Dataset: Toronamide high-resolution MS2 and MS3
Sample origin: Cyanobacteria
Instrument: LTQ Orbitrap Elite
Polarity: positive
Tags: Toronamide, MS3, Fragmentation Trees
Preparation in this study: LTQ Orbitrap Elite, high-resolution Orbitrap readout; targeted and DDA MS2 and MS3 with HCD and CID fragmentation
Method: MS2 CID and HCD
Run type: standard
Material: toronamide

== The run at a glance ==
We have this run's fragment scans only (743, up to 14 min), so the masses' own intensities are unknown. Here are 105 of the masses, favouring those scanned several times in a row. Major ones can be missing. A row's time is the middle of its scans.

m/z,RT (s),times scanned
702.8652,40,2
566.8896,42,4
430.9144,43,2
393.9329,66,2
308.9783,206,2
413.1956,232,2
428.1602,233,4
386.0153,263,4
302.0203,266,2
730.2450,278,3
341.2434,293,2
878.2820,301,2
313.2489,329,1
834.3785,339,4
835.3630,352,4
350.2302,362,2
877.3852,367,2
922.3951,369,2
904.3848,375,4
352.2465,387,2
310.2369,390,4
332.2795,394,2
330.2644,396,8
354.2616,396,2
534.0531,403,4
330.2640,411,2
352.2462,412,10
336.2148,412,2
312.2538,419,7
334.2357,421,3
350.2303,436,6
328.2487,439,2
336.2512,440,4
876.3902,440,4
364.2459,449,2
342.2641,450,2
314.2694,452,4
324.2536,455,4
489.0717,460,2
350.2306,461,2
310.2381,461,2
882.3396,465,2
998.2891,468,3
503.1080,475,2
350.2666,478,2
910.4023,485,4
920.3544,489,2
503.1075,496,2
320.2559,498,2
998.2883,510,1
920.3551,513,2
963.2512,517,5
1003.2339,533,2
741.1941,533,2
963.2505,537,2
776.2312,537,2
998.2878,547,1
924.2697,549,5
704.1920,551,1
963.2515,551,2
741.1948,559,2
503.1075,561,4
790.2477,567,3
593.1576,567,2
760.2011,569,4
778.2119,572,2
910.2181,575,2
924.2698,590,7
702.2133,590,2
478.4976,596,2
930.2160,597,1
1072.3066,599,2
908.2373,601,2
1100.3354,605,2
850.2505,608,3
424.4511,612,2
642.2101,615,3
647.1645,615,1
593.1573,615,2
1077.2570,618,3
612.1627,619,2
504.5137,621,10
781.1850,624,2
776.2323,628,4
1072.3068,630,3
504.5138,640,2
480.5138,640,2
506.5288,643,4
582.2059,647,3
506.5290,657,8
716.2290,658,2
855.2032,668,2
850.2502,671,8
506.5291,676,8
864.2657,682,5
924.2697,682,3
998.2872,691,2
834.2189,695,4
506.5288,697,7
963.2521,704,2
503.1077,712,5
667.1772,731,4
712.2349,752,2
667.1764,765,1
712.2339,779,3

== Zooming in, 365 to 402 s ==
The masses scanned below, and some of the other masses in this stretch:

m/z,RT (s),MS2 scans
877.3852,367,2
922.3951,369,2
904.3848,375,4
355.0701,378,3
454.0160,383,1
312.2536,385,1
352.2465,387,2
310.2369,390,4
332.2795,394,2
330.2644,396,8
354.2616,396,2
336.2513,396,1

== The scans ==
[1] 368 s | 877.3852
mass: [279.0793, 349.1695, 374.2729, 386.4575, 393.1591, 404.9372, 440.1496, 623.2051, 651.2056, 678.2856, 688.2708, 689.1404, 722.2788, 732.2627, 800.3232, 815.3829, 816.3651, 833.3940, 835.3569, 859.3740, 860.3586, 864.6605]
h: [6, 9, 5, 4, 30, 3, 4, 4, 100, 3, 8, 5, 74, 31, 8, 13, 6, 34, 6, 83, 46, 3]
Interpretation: Losses from the precursor: NH3 to 860.3586, H2O to 859.3740, CO2 to 833.3940. No formula scored well. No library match.

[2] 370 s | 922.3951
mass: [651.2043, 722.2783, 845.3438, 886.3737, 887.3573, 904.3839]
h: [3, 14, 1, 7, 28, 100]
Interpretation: Losses from the precursor: H2O to 904.3839, H2O + NH3 to 887.3573. No formula scored well. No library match.

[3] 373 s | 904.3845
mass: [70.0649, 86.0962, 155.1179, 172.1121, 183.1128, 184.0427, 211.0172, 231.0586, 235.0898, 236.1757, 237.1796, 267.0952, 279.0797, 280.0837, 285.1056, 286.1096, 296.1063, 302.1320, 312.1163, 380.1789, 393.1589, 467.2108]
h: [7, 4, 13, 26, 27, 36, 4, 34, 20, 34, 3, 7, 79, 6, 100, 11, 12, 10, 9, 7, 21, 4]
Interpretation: Low-mass fragments fit 172.1121 C12H14N+, 155.1179 C8H15N2O+, 70.0649 C4H8N+. No formula scored well. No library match.

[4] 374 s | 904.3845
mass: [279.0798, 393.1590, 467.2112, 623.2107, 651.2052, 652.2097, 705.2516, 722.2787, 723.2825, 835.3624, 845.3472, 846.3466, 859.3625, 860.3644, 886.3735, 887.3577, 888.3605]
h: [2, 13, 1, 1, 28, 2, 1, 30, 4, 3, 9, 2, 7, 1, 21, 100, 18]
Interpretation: Losses from the precursor: NH3 to 887.3577, H2O to 886.3735. No formula scored well. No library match.

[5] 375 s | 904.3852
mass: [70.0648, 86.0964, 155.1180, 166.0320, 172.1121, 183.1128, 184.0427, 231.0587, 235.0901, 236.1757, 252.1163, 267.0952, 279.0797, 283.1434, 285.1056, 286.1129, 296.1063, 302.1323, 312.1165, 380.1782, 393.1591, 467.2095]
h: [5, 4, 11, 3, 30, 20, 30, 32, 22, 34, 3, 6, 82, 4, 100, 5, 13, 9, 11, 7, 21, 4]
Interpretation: Low-mass fragments fit 172.1121 C12H14N+, 155.1180 C8H15N2O+. No formula scored well. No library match.

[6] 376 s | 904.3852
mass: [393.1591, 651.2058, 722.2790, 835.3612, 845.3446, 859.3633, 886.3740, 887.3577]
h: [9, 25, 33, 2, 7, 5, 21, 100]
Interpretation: Losses from the precursor: NH3 to 887.3577, H2O to 886.3740. No formula scored well. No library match.

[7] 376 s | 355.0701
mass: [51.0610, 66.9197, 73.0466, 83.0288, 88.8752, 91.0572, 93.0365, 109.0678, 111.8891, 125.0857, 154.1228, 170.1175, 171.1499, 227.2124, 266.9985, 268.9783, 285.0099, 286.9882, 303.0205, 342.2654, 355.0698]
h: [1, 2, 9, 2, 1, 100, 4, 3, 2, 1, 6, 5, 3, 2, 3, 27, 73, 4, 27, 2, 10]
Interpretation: Likely siloxane background ion. (p = 0.95)

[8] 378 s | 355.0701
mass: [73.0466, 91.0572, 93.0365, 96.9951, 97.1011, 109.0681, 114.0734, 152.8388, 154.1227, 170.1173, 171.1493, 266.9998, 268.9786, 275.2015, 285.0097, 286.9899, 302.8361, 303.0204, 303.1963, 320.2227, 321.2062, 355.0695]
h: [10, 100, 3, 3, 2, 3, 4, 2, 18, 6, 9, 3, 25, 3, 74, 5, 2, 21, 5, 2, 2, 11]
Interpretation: Likely siloxane background ion. (p = 0.95)

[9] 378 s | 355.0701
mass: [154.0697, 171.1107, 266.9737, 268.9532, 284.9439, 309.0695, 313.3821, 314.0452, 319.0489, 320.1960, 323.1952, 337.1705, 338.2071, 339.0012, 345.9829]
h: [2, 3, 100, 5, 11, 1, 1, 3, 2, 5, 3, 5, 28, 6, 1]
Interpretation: Likely siloxane background ion. This scan alone may not settle the call. (p = 0.93)

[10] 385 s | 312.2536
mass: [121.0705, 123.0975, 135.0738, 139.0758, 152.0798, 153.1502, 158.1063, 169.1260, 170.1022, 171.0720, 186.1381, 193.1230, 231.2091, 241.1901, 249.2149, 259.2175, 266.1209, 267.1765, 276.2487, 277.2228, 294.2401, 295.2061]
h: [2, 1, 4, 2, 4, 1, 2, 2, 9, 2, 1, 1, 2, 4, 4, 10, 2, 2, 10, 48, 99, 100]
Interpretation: Ion formula probably C18H34NO3+. Another ion of the same compound would help confirm this. Much of the strong signal is not assigned to this ion.

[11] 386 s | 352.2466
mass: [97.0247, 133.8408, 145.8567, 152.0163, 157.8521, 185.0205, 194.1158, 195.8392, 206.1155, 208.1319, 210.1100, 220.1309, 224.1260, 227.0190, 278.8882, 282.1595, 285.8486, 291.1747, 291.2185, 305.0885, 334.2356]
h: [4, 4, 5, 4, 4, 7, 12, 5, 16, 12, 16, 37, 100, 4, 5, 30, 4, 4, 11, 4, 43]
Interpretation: Ion formula C18H35NNaO4+; adduct and structure open. Another ion of the same compound would help confirm this. (p = 0.96).
Annotated peaks:
m/z 334.2356 C18H33NNaO3+ (loss of H2O)
m/z 224.1260 C10H19NNaO3+
m/z 220.1309 C11H19NNaO2+
m/z 210.1100 C9H17NNaO3+
m/z 206.1155 C10H17NNaO2+
m/z 194.1158 C9H17NNaO2+

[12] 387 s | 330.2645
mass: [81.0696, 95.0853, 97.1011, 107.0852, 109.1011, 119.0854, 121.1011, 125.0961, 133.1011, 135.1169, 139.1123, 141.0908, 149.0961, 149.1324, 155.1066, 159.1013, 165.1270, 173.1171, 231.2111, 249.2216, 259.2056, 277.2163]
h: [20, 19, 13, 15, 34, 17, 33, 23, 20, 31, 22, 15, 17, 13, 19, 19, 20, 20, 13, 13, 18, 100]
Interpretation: C18H36NO4+; most likely C18H32O4 as [M+NH4]+. No structure assigned. (p = 0.72).
Annotated peaks:
m/z 277.2163 C18H29O2+ (loss of 2 H2O + NH3)
m/z 259.2056 C18H27O+
m/z 249.2216 C17H29O+
m/z 231.2111 C17H27+
m/z 173.1171 C9H17O3+
m/z 165.1270 C11H17O+
m/z 159.1013 C8H15O3+
m/z 155.1066 C9H15O2+
m/z 149.1324 C11H17+
m/z 149.0961 C10H13O+
m/z 141.0908 C8H13O2+
m/z 139.1123 C9H15O+
m/z 135.1169 C10H15+
m/z 133.1011 C10H13+
m/z 125.0961 C8H13O+
m/z 121.1011 C9H13+
m/z 119.0854 C9H11+
m/z 109.1011 C8H13+
m/z 107.0852 C8H11+
m/z 97.1011 C7H13+
m/z 95.0853 C7H11+
m/z 81.0696 C6H9+

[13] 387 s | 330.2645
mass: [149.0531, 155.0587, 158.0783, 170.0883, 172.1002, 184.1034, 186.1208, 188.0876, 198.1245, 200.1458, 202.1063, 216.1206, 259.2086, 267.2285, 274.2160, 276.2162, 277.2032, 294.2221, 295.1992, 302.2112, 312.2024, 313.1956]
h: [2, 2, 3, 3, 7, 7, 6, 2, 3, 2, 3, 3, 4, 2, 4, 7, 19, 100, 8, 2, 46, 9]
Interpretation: Ion formula probably C18H36NO4+. This scan alone may not settle the call. Much of the strong signal is not assigned to this ion.

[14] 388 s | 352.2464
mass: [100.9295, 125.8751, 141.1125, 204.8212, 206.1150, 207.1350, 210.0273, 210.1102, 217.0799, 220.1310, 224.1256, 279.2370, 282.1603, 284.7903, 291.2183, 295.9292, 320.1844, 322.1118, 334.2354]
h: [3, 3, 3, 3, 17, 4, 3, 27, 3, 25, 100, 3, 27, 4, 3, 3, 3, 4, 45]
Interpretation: C18H35NNaO4+; most likely C18H35NO4 as [M+Na]+. No structure assigned. Another ion of the same compound would help confirm this. (p = 0.75).
Annotated peaks:
m/z 334.2354 C18H33NNaO3+ (loss of H2O)
m/z 224.1256 C10H19NNaO3+
m/z 220.1310 C11H19NNaO2+
m/z 210.1102 C9H17NNaO3+
m/z 206.1150 C10H17NNaO2+

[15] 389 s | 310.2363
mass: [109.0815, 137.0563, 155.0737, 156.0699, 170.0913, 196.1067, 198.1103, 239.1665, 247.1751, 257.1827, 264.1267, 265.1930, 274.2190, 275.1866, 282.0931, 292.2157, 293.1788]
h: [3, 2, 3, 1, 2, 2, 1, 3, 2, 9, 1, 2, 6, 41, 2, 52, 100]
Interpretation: Ion formula probably C18H32NO3+. This scan alone may not settle the call. Much of the strong signal is not assigned to this ion.

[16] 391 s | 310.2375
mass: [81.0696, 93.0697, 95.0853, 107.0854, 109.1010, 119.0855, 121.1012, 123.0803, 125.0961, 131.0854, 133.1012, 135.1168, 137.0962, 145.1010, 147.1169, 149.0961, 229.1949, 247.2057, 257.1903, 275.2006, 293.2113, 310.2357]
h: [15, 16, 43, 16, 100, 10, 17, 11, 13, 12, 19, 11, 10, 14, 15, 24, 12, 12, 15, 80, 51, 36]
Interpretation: Ion formula C18H32NO3+; adduct and structure open. Another ion of the same compound would help confirm this. (p = 0.98).
Annotated peaks:
m/z 310.2357 C18H32NO3+ precursor
m/z 293.2113 C18H29O3+ (loss of NH3)
m/z 275.2006 C18H27O2+ (loss of H2O + NH3)
m/z 257.1903 C18H25O+ (loss of 2 H2O + NH3)
m/z 247.2057 C17H27O+ (loss of CH5NO2)
m/z 229.1949 C17H25+
m/z 149.0961 C10H13O+
m/z 147.1169 C11H15+
m/z 145.1010 C11H13+
m/z 137.0962 C9H13O+
m/z 135.1168 C10H15+
m/z 133.1012 C10H13+
m/z 131.0854 C10H11+
m/z 125.0961 C8H13O+
m/z 123.0803 C8H11O+
m/z 121.1012 C9H13+
m/z 119.0855 C9H11+
m/z 109.1010 C8H13+
m/z 107.0854 C8H11+
m/z 95.0853 C7H11+
m/z 93.0697 C7H9+
m/z 81.0696 C6H9+

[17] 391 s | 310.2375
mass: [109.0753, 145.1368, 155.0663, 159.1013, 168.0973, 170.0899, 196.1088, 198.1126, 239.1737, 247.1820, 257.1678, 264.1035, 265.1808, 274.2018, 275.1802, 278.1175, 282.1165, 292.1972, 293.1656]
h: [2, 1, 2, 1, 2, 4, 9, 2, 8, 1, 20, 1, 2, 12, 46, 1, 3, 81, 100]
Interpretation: Ion formula C18H32NO3+; adduct and structure open. This scan alone may not settle the call. Much of the strong signal is not assigned to this ion.

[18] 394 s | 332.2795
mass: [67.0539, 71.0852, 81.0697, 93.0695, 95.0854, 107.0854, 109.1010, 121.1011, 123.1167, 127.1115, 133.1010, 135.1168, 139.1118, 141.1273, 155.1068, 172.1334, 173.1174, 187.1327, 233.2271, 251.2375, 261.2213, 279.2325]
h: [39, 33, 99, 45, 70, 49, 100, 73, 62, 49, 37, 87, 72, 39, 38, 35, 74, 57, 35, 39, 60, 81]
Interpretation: Ion formula probably C18H38NO4+. (p = 0.82).
Annotated peaks:
m/z 279.2325 C18H31O2+ (loss of 2 H2O + NH3)
m/z 261.2213 C18H29O+
m/z 251.2375 C17H31O+
m/z 233.2271 C17H29+
m/z 187.1327 C10H19O3+
m/z 173.1174 C9H17O3+
m/z 172.1334 C9H18NO2+
m/z 155.1068 C9H15O2+
m/z 141.1273 C9H17O+
m/z 139.1118 C9H15O+
m/z 135.1168 C10H15+
m/z 133.1010 C10H13+
m/z 127.1115 C8H15O+
m/z 123.1167 C9H15+
m/z 121.1011 C9H13+
m/z 109.1010 C8H13+
m/z 107.0854 C8H11+
m/z 95.0854 C7H11+
m/z 93.0695 C7H9+
m/z 81.0697 C6H9+
m/z 71.0852 C5H11+
m/z 67.0539 C5H7+

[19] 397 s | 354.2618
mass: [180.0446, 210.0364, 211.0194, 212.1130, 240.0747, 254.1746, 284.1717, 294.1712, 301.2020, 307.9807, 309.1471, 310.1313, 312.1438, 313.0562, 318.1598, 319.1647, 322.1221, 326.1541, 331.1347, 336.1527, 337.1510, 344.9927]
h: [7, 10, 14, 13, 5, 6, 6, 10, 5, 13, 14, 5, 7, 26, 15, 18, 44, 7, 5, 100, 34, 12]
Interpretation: Ion formula C18H37NNaO4+; adduct and structure open. Another ion of the same compound would help confirm this. Much of the strong signal is not assigned to this ion.

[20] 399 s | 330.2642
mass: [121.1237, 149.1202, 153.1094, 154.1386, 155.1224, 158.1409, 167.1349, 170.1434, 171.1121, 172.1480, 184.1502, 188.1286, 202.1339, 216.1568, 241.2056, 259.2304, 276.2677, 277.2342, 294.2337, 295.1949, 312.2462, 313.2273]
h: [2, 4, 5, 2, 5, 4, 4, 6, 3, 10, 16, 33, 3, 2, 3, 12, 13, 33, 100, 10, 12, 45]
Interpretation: Ion formula probably C18H36NO4+. Much of the strong signal is not assigned to this ion.

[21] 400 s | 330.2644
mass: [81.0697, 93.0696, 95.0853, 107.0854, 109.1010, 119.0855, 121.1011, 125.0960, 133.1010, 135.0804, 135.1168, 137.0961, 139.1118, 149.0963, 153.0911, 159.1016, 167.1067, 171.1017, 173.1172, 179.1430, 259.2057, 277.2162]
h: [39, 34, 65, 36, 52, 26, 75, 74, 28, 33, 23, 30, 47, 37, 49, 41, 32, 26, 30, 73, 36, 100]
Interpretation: C18H36NO4+; most likely C18H32O4 as [M+NH4]+. No structure assigned. (p = 0.74).
Annotated peaks:
m/z 277.2162 C18H29O2+ (loss of 2 H2O + NH3)
m/z 259.2057 C18H27O+
m/z 179.1430 C12H19O+
m/z 173.1172 C9H17O3+
m/z 171.1017 C9H15O3+
m/z 167.1067 C10H15O2+
m/z 159.1016 C8H15O3+
m/z 153.0911 C9H13O2+
m/z 149.0963 C10H13O+
m/z 139.1118 C9H15O+
m/z 137.0961 C9H13O+
m/z 135.1168 C10H15+
m/z 135.0804 C9H11O+
m/z 133.1010 C10H13+
m/z 125.0960 C8H13O+
m/z 121.1011 C9H13+
m/z 119.0855 C9H11+
m/z 109.1010 C8H13+
m/z 107.0854 C8H11+
m/z 95.0853 C7H11+
m/z 93.0696 C7H9+
m/z 81.0697 C6H9+

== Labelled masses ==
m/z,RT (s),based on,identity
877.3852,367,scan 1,unknown
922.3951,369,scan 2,unknown
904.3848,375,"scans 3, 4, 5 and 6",unknown
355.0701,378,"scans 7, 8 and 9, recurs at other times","probably a siloxane background ion (perhaps background, or a peak's tail)"
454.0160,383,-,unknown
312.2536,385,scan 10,tentatively C18H34NO3+ (the spectrum may be mixed)
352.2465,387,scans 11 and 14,probably C18H35NO4 [M+Na]+
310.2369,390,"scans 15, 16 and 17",tentatively C18H32NO3+ (the spectrum may be mixed)
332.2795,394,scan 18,tentatively C18H38NO4+
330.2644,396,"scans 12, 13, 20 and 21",probably C18H32O4 [M+NH4]+
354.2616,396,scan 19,probably C18H37NNaO4+ (the spectrum may be mixed)
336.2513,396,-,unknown